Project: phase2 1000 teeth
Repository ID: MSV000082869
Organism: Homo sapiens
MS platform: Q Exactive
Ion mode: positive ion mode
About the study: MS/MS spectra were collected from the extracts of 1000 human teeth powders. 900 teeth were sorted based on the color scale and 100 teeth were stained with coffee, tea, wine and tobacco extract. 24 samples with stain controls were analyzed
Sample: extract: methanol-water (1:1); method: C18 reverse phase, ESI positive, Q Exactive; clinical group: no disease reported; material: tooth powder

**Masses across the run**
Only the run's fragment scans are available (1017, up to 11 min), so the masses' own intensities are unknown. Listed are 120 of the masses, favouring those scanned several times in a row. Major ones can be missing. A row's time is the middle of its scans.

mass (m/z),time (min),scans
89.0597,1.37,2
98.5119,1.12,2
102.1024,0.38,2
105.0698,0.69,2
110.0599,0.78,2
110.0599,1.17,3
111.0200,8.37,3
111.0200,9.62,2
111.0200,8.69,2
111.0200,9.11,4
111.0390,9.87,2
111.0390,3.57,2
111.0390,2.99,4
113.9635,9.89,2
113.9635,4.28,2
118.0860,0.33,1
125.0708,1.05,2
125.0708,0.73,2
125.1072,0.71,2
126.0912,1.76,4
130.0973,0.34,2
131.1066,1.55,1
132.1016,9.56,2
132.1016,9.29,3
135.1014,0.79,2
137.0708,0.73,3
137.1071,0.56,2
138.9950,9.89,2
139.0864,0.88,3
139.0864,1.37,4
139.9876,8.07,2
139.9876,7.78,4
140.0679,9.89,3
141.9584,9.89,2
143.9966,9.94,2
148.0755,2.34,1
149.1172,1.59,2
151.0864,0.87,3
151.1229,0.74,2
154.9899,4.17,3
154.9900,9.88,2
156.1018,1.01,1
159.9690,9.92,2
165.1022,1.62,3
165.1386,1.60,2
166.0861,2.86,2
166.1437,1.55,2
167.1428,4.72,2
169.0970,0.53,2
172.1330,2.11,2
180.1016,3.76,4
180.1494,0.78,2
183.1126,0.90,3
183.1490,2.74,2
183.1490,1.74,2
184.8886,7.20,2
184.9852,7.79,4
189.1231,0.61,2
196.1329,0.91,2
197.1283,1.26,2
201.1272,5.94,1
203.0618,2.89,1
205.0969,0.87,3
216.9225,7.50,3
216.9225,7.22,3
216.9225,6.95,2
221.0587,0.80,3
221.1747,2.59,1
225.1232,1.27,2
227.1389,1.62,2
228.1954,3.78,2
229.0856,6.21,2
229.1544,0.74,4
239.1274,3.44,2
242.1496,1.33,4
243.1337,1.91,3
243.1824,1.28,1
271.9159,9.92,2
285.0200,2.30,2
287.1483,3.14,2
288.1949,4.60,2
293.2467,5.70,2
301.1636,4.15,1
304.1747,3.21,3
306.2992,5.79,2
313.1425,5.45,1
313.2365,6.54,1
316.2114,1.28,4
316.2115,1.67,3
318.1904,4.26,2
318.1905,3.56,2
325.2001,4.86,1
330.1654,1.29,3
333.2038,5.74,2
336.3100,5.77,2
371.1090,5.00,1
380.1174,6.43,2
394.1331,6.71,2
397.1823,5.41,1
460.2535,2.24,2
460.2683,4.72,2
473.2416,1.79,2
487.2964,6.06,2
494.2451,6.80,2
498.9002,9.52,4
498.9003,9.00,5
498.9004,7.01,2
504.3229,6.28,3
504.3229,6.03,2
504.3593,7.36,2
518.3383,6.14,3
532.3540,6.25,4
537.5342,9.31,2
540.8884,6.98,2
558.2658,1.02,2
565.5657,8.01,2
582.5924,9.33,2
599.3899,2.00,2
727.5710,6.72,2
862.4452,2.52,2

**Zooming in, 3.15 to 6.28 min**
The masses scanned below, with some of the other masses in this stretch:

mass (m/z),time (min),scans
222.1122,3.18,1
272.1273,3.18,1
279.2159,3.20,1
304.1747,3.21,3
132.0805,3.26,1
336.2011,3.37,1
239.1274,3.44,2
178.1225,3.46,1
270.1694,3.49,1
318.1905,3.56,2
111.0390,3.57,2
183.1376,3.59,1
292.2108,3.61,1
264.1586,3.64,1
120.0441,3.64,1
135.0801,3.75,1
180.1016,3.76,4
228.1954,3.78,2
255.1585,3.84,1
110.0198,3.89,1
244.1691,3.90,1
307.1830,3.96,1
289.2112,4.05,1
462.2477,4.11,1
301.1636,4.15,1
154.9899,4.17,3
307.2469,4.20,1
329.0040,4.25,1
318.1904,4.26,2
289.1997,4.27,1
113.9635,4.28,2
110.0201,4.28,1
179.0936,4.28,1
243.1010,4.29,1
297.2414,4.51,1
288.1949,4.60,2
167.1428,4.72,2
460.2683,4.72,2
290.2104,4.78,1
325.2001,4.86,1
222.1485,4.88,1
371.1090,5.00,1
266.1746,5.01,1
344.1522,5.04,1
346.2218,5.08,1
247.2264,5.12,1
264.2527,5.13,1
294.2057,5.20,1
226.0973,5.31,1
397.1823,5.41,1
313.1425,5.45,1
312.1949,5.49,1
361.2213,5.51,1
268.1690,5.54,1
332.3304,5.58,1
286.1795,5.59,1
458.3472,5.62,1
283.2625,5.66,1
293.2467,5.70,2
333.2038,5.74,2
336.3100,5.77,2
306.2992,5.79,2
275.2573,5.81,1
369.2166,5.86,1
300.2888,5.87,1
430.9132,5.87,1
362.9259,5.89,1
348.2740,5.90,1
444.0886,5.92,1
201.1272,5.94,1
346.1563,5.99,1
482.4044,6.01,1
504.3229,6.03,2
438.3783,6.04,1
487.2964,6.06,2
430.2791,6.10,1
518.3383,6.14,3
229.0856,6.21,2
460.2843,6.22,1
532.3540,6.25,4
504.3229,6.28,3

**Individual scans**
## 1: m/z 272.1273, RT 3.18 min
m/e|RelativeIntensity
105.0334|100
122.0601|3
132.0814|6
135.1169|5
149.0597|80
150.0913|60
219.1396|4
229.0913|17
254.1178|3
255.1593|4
Likely formula C16H17NO3 ([M+H]+, ion C16H18NO3+).
Peak formulas, by exact mass: 105.0334 C7H5O+; 132.0814 C9H10N+; 135.1169 C10H15+; 149.0597 C9H9O2+; 150.0913 C9H12NO+

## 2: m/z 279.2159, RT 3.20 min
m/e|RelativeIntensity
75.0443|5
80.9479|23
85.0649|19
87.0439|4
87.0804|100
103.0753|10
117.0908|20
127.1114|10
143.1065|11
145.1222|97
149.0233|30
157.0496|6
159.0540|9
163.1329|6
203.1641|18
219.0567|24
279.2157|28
Likely formula C14H30O5 ([M+H]+, ion C14H31O5+). Likely class: Organooxygen compounds.
Ranked candidates for C14H30O5 [M+H]+: CCOCC(C)OCC(C)OCC(C)OCC(C)O, p=0.24; 2-[2-[2-(2-ethoxypropoxy)propoxy]propoxy]propan-1-ol, CCOC(C)COC(C)COC(C)COC(C)CO, p=0.03; none of these, p=0.73
Peak formulas, by exact mass: 75.0443 C3H7O2+; 85.0649 C5H9O+; 87.0439 C4H7O2+; 87.0804 C5H11O+; 103.0753 C5H11O2+; 117.0908 C6H13O2+; 127.1114 C8H15O+; 143.1065 C8H15O2+; 145.1222 C8H17O2+; 163.1329 C8H19O3+; 203.1641 C11H23O3+ (loss of C3H8O2); 279.2157 C14H31O5+ (precursor)

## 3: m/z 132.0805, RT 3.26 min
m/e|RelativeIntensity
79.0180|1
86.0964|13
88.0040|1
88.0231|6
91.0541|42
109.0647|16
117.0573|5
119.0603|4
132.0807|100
The ion is C9H10N+.
Peak formulas, by exact mass: 91.0541 C7H7+ (loss of C2H3N); 117.0573 C8H7N+•; 132.0807 C9H10N+ (precursor)

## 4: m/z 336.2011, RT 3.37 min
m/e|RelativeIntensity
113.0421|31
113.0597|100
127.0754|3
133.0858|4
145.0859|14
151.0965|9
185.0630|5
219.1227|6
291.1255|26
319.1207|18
Likely formula C15H26O7 ([M+NH4]+, ion C15H30NO7+).
Ranked candidates for C15H26O7 [M+NH4]+: C=C(C)C(=O)OCCOCCOCCOCCC(=O)OCC, p=0.23; none of these, p=0.77
Peak formulas, by exact mass: 113.0597 C6H9O2+; 133.0858 C6H13O3+; 145.0859 C7H13O3+; 151.0965 C6H15O4+; 219.1227 C10H19O5+

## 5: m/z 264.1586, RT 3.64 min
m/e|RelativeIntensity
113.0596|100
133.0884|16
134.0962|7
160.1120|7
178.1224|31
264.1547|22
The ion is C15H22NO3+.
Peak formulas, by exact mass: 113.0596 C6H9O2+; 134.0962 C9H12N+; 160.1120 C11H14N+; 178.1224 C11H16NO+ (loss of C4H6O2)

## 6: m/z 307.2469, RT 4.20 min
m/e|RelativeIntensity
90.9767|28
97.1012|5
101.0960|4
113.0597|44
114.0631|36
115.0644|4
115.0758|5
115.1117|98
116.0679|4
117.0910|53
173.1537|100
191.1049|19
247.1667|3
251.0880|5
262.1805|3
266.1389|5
Likely formula C16H34O5 ([M+H]+, ion C16H35O5+).
Ranked candidates for C16H34O5 [M+H]+: 3-[3-[3-(3-butoxypropoxy)propoxy]propoxy]propan-1-ol, CCCCOCCCOCCCOCCCOCCCO, p=0.35; 2-[2-[2-(2-butoxypropoxy)propoxy]propoxy]propan-1-ol, CCCCOC(C)COC(C)COC(C)COC(C)CO, p=0.13; CCCCOCC(C)OCC(C)OCC(C)OCC(C)O, p=0.06; none of these, p=0.46
Peak formulas, by exact mass: 97.1012 C7H13+; 113.0597 C6H9O2+; 115.0758 C6H11O2+; 115.1117 C7H15O+; 117.0910 C6H13O2+; 173.1537 C10H21O2+

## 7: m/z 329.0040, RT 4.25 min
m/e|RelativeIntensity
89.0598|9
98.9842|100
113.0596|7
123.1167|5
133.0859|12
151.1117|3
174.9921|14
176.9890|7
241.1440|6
Likely formula C10H14N2O4S2 ([M+K]+, ion C10H14KN2O4S2+). Likely class: Benzene and substituted derivatives.
Peak formulas, by exact mass: 89.0598 C4H9O2+; 98.9842 C2H4KO2+; 113.0596 C6H9O2+; 133.0859 C6H13O3+; 176.9890 C6H6KN2S+

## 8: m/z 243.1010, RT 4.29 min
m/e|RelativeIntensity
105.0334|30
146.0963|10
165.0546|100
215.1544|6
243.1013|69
The ion is C15H15O3+.
Peak formulas, by exact mass: 105.0334 C7H5O+; 165.0546 C9H9O3+ (loss of C6H6); 243.1013 C15H15O3+ (precursor)

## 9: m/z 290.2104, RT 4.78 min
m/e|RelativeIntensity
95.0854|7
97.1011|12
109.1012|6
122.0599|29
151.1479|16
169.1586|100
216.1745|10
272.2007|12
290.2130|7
The ion is C18H28NO2+.
Peak formulas, by exact mass: 95.0854 C7H11+; 97.1011 C7H13+; 109.1012 C8H13+; 122.0599 C7H8NO+; 151.1479 C11H19+; 169.1586 C11H21O+; 216.1745 C15H22N+ (loss of C3H6O2); 272.2007 C18H26NO+ (loss of H2O); 290.2130 C18H28NO2+ (precursor)

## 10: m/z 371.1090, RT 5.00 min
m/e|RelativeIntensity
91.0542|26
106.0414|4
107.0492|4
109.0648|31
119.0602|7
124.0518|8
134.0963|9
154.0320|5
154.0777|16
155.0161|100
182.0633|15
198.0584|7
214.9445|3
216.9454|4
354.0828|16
Likely formula C16H19NO4S2 ([M+NH4]+, ion C16H23N2O4S2+). Likely class: Benzene and substituted derivatives.
Ranked candidates for C16H19NO4S2 [M+NH4]+: CCN(S(=O)(=O)c1ccc(C)cc1)S(=O)(=O)c1ccc(C)cc1, p=0.49; CCN(S(=O)(=O)c1ccccc1C)S(=O)(=O)c1ccccc1C, p=0.10; none of these, p=0.41
Peak formulas, by exact mass: 91.0542 C7H7+; 109.0648 C7H9O+; 119.0602 C7H7N2+; 134.0963 C9H12N+; 154.0320 C7H8NOS+; 154.0777 C12H10+•; 155.0161 C7H7O2S+; 182.0633 C9H12NOS+; 198.0584 C9H12NO2S+; 354.0828 C16H20NO4S2+ (loss of NH3)

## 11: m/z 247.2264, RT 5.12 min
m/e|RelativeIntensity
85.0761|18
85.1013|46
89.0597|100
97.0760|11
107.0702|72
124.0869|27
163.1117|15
Tentatively 2-(2-decoxyethoxy)ethanol, CCCCCCCCCCOCCOCCO or a related isomer (C14H30O3, [M+H]+).
Peak formulas, by exact mass: 85.1013 C6H13+; 107.0702 C4H11O3+

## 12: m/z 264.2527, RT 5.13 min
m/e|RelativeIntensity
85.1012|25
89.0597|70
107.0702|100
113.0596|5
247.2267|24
Comes out with scan 11, and the two masses fit one molecule, C14H30O3, as [M+H]+ there and [M+NH4]+ here. That would make the ion C14H34NO3+.
Ranked candidates for C14H30O3 [M+NH4]+: 2-(2-decoxyethoxy)ethanol, CCCCCCCCCCOCCOCCO, p=0.30; 2-[2-(8-methylnonoxy)ethoxy]ethanol, CC(C)CCCCCCCOCCOCCO, p=0.07; none of these, p=0.63
Peak formulas, by exact mass: 85.1012 C6H13+; 107.0702 C4H11O3+; 247.2267 C14H31O3+ (loss of NH3)

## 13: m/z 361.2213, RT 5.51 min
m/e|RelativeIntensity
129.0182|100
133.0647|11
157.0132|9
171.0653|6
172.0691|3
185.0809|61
Putatively Tributyl citrate (C18H32O7, [M+H]+): CCCCOC(=O)CC(O)(CC(=O)OCCCC)C(=O)OCCCC.
Peak formulas, by exact mass: 129.0182 C5H5O4+; 157.0132 C6H5O5+; 185.0809 C9H13O4+

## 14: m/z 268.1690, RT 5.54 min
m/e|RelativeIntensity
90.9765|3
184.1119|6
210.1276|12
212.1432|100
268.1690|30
The ion is C18H22NO+.
Peak formulas, by exact mass: 184.1119 C13H14N+ (loss of C5H8O); 210.1276 C15H16N+ (loss of C3H6O); 212.1432 C15H18N+ (loss of C3H4O); 268.1690 C18H22NO+ (precursor)

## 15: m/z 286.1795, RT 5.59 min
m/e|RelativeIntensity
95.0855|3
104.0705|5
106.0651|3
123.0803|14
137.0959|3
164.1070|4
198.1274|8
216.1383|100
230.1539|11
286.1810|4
Tentative composition C18H24NO2+.
Peak formulas, by exact mass: 104.0705 C4H10NO2+; 123.0803 C8H11O+; 164.1070 C10H14NO+; 198.1274 C14H16N+ (loss of C4H8O2); 216.1383 C14H18NO+ (loss of C4H6O); 230.1539 C15H20NO+ (loss of C3H4O); 286.1810 C18H24NO2+ (precursor)

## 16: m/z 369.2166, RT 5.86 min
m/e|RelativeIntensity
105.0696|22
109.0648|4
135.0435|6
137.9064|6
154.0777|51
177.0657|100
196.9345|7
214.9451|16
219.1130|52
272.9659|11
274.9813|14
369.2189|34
Likely formula C22H28N2O3 ([M+H]+, ion C22H29N2O3+).
Peak formulas, by exact mass: 105.0696 C8H9+; 109.0648 C7H9O+; 135.0435 C8H7O2+; 154.0777 C12H10+•; 177.0657 C9H9N2O2+; 219.1130 C12H15N2O2+; 369.2189 C22H29N2O3+ (precursor)

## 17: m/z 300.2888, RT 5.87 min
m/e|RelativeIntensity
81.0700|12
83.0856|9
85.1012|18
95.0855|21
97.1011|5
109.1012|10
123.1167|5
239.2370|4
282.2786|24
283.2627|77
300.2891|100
Likely Palmitoylethanolamide, CCCCCCCCCCCCCCCC(=O)NCCO or a close isomer (C18H37NO2, [M+H]+).
Peak formulas, by exact mass: 81.0700 C6H9+; 83.0856 C6H11+; 85.1012 C6H13+; 95.0855 C7H11+; 97.1011 C7H13+; 109.1012 C8H13+; 123.1167 C9H15+; 239.2370 C16H31O+ (loss of C2H7NO); 282.2786 C18H36NO+ (loss of H2O); 283.2627 C18H35O2+ (loss of NH3); 300.2891 C18H38NO2+ (precursor)

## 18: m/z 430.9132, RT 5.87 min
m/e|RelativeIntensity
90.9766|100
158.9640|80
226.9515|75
Likely salt cluster ion.

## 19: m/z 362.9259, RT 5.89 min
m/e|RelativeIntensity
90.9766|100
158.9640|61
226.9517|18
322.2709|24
Likely salt cluster ion.

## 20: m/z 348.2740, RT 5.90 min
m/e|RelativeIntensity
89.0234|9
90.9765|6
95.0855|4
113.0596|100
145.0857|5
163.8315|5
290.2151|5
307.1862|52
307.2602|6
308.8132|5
Tentative composition C18H38NO5+. A better scan would help confirm this.
Peak formulas, by exact mass: 89.0234 C3H5O3+; 95.0855 C7H11+; 113.0596 C6H9O2+; 145.0857 C7H13O3+

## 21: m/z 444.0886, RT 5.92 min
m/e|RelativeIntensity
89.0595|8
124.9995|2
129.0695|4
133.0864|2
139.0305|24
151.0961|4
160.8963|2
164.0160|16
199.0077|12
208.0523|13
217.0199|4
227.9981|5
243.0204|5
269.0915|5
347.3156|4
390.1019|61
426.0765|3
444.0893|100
Low-mass fragments fit 129.0695 C10H9+, 89.0595 C4H9O2+.

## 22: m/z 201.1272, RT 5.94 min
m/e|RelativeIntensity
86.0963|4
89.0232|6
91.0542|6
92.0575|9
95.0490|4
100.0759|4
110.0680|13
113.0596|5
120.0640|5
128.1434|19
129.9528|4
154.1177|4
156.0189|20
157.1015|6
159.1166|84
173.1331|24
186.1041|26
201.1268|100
The ion is C14H17O+. A better scan would help confirm this.
Ranked candidates for C14H18O2 [M+H-H2O]+: Pterosin B, Cc1cc2c(c(C)c1CCO)C(=O)C(C)C2, p=0.17; Cc1cc2c(c(C)c1CO)C(=O)C(C)(C)C2 (in silico), p=0.06; none of these, p=0.77
Peak formulas, by exact mass: 91.0542 C7H7+; 95.0490 C6H7O+; 157.1015 C12H13+ (loss of C2H4O); 159.1166 C12H15+ (loss of C2H2O); 173.1331 C13H17+ (loss of CO); 186.1041 C13H14O+•; 201.1268 C14H17O+ (precursor)

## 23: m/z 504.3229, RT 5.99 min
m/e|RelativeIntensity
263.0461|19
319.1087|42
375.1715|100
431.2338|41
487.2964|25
[M+NH4]+ of C29H43O4P; best candidate, uncertain: CC(C)(C)c1cc2c(c(C(C)(C)C)c1)OP(=O)(O)Oc1c(cc(C(C)(C)C)cc1C(C)(C)C)C2.
Ranked candidates for C29H43O4P [M+NH4]+: CC(C)(C)c1cc2c(c(C(C)(C)C)c1)OP(=O)(O)Oc1c(cc(C(C)(C)C)cc1C(C)(C)C)C2, p=0.63; none of these, p=0.37
Peak formulas, by exact mass: 263.0461 C13H12O4P+; 319.1087 C17H20O4P+; 375.1715 C21H28O4P+; 431.2338 C25H36O4P+ (loss of C4H11N); 487.2964 C29H44O4P+ (loss of NH3)

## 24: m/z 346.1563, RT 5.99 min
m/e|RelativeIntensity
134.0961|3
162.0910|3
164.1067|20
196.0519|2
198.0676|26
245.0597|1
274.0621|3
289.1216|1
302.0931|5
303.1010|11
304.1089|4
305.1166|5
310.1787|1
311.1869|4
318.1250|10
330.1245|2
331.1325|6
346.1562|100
Likely formula C20H24ClNO2 ([M+H]+, ion C20H25ClNO2+).
Ranked candidates for C20H24ClNO2 [M+H]+: CC1=CC(=O)C(C(C)C)=CC1=Nc1cc(C(C)C)c(O)c(Cl)c1C (in silico), p=0.11; none of these, p=0.89
Peak formulas, by exact mass: 134.0961 C9H12N+; 162.0910 C10H12NO+; 164.1067 C10H14NO+; 196.0519 C10H11ClNO+; 198.0676 C10H13ClNO+; 274.0621 C15H13ClNO2+ (loss of C5H12); 302.0931 C17H17ClNO2+ (loss of C3H8); 303.1010 C17H18ClNO2+•; 304.1089 C17H19ClNO2+ (loss of C3H6); 305.1166 C17H20ClNO2+•; 310.1787 C20H24NO2+ (loss of HCl); 311.1869 C20H25NO2+•; 318.1250 C18H21ClNO2+ (loss of C2H4); 330.1245 C19H21ClNO2+ (loss of CH4); 331.1325 C19H22ClNO2+•; 346.1562 C20H25ClNO2+ (precursor)

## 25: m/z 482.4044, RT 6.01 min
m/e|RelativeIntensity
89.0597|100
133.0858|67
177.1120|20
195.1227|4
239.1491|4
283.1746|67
Likely formula C25H52O7 ([M+NH4]+, ion C25H56NO7+).
Ranked candidates for C25H52O7 [M+NH4]+: CCCCCCCCCCCCCOCCOCCOCCOCCOCCOCCO, p=0.27; CCCCCCCCCCCC(C)OCCOCCOCCOCCOCCOCCO (in silico), p=0.08; none of these, p=0.65
Peak formulas, by exact mass: 195.1227 C8H19O5+; 239.1491 C10H23O6+; 283.1746 C12H27O7+

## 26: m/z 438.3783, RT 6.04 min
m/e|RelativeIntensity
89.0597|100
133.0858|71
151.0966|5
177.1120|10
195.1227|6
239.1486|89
Likely formula C23H48O6 ([M+NH4]+, ion C23H52NO6+).
Ranked candidates for C23H48O6 [M+NH4]+: 2-[2-[2-[2-(2-tridecoxyethoxy)ethoxy]ethoxy]ethoxy]ethanol, CCCCCCCCCCCCCOCCOCCOCCOCCOCCO, p=0.20; CCCCCCCCCCCC(C)OCCOCCOCCOCCOCCO (in silico), p=0.11; none of these, p=0.69
Peak formulas, by exact mass: 151.0966 C6H15O4+; 195.1227 C8H19O5+; 239.1486 C10H23O6+

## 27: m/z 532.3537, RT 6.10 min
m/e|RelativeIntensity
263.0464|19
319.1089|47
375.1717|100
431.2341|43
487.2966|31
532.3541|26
Candidate ion formulas, none certain: C31H51NO4P+, score 0.81. The first would be C31H50NO4P as [M+H]+. If C31H51NO4P+: assigned ions: 487.2966 C29H44O4P+, 431.2341 C25H36O4P+, 375.1717 C21H28O4P+, 319.1089 C17H20O4P+, 263.0464 C13H12O4P+. Losses from the precursor: C2H7N to 487.2966.

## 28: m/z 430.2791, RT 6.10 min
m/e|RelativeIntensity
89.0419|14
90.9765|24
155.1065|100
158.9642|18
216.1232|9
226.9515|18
Tentative composition C22H40NO7+.
Peak formulas, by exact mass: 155.1065 C9H15O2+; 216.1232 C10H18NO4+

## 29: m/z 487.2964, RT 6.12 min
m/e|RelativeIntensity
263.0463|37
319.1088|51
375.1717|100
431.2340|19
Elutes with scan 23, and together they fit one molecule, C29H43O4P, as [M+NH4]+ there and [M+H]+ here. [M+H]+ of C29H43O4P; best candidate, uncertain: CC(C)(C)c1cc2c(c(C(C)(C)C)c1)OP(=O)(O)Oc1c(cc(C(C)(C)C)cc1C(C)(C)C)C2. Likely class: Organic phosphoric acids and derivatives.
Ranked candidates for C29H43O4P [M+H]+: CC(C)(C)c1cc2c(c(C(C)(C)C)c1)OP(=O)(O)Oc1c(cc(C(C)(C)C)cc1C(C)(C)C)C2, p=0.54; CC(C)(C)c1ccc2c(C(C)(C)C)c1Cc1c(C(C)(C)C)ccc(c1C(C)(C)C)OP(=O)(O)O2, p=0.04; COP1(=O)Oc2c(cc(C(C)(C)C)cc2C(C)(C)C)-c2cc(C(C)(C)C)cc(C(C)(C)C)c2O1, p=0.04; CC(C)(C)c1cc2c(c(C(C)(C)C)c1)Cc1c(cc(C(C)(C)C)cc1C(C)(C)C)OP(=O)(O)O2, p=0.04; none of these, p=0.34
Peak formulas, by exact mass: 263.0463 C13H12O4P+; 319.1088 C17H20O4P+; 375.1717 C21H28O4P+; 431.2340 C25H36O4P+ (loss of C4H8)

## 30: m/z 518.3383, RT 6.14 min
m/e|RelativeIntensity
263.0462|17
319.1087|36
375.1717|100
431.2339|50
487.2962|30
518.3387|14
Candidate ion formulas, none certain: C30H49NO4P+, score 0.40. Losses from the precursor: CH5N to 487.2962.

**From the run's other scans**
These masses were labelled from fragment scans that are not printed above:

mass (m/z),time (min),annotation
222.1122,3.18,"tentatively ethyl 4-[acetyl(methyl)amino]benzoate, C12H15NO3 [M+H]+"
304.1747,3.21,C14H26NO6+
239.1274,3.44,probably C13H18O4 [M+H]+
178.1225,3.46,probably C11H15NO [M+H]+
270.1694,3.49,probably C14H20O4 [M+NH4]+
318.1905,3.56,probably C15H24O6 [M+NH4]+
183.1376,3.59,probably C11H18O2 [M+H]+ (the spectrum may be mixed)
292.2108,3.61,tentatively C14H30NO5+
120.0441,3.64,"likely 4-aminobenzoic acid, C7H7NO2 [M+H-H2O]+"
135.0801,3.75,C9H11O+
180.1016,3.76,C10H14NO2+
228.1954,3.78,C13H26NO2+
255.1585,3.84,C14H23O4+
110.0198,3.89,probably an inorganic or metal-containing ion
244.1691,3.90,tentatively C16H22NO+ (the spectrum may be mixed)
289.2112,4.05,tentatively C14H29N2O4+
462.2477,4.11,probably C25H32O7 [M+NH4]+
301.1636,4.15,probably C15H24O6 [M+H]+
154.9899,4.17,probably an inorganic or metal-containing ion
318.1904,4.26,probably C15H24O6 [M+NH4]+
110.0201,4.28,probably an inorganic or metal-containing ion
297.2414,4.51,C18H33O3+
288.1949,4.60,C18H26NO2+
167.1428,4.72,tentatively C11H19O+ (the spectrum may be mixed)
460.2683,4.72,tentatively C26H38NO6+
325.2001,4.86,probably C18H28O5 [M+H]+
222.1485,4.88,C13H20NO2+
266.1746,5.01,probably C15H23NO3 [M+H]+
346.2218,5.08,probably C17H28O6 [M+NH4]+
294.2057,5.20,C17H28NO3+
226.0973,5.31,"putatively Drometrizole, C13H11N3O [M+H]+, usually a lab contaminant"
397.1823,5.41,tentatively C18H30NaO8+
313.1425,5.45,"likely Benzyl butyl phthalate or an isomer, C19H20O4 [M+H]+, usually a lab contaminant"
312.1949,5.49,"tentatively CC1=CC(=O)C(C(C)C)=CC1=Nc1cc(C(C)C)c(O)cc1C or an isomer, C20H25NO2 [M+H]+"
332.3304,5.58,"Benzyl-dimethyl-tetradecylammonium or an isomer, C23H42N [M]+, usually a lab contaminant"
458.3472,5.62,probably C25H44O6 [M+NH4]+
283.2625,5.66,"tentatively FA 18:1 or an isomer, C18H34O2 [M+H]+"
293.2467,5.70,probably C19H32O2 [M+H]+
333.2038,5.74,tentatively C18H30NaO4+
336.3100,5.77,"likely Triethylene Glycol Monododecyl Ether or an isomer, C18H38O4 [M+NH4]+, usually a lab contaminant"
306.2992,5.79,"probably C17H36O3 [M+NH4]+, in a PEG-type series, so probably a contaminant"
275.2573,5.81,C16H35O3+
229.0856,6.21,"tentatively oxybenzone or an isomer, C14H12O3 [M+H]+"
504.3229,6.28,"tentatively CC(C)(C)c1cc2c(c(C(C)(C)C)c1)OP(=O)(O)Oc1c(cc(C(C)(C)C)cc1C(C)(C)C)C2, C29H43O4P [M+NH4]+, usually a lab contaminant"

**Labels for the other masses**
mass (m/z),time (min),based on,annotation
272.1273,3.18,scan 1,probably C16H17NO3 [M+H]+
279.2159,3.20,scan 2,probably C14H30O5 [M+H]+
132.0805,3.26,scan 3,C9H10N+
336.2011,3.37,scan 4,probably C15H26O7 [M+NH4]+
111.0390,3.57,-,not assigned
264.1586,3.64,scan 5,C15H22NO3+
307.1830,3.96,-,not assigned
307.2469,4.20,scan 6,probably C16H34O5 [M+H]+
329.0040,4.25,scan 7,probably C10H14N2O4S2 [M+K]+
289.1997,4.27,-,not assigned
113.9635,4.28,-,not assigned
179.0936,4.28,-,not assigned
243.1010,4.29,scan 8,C15H15O3+
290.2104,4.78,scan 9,C18H28NO2+
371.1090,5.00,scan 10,probably C16H19NO4S2 [M+NH4]+
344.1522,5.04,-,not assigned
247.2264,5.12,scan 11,"tentatively 2-(2-decoxyethoxy)ethanol or an isomer, C14H30O3 [M+H]+, usually a lab contaminant"
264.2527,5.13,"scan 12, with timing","probably [M+NH4]+ of the molecule that gives 247.2264 (tentatively 2-(2-decoxyethoxy)ethanol or an isomer), usually a lab contaminant"
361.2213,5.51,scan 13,"putatively Tributyl citrate, C18H32O7 [M+H]+, usually a lab contaminant"
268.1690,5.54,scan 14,C18H22NO+
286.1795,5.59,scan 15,tentatively C18H24NO2+
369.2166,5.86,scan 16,probably C22H28N2O3 [M+H]+
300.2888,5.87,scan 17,"likely Palmitoylethanolamide or an isomer, C18H37NO2 [M+H]+"
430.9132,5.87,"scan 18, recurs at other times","probably a salt cluster ion (perhaps background, or a peak's tail)"
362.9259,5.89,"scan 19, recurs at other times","probably a salt cluster ion (perhaps background, or a peak's tail)"
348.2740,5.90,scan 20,tentatively C18H38NO5+
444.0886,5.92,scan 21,not assigned
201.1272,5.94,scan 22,probably C14H17O+
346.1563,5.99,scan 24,probably C20H24ClNO2 [M+H]+
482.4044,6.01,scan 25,"probably C25H52O7 [M+NH4]+, in a PEG-type series, so probably a contaminant"
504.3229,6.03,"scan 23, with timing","probably [M+NH4]+ of the molecule that gives 487.2964 (C29H43O4P), usually a lab contaminant"
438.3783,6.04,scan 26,"probably C23H48O6 [M+NH4]+, in a PEG-type series, so probably a contaminant"
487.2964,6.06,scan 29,"tentatively CC(C)(C)c1cc2c(c(C(C)(C)C)c1)OP(=O)(O)Oc1c(cc(C(C)(C)C)cc1C(C)(C)C)C2, C29H43O4P [M+H]+, usually a lab contaminant"
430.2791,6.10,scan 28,tentatively C22H40NO7+
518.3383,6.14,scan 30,not assigned
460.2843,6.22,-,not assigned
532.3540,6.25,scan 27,not assigned

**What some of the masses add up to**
- At 5.12 min, 2 masses probably come from one molecule, tentatively 2-(2-decoxyethoxy)ethanol or an isomer (C14H30O3), usually a lab contaminant: 247.2264 [M+H]+ and 264.2527 [M+NH4]+.
- At 6.06 min, 2 masses probably come from one molecule, tentatively CC(C)(C)c1cc2c(c(C(C)(C)C)c1)OP(=O)(O)Oc1c(cc(C(C)(C)C)cc1C(C)(C)C)C2 (C29H43O4P), usually a lab contaminant: 487.2964 [M+H]+ and 504.3229 [M+NH4]+.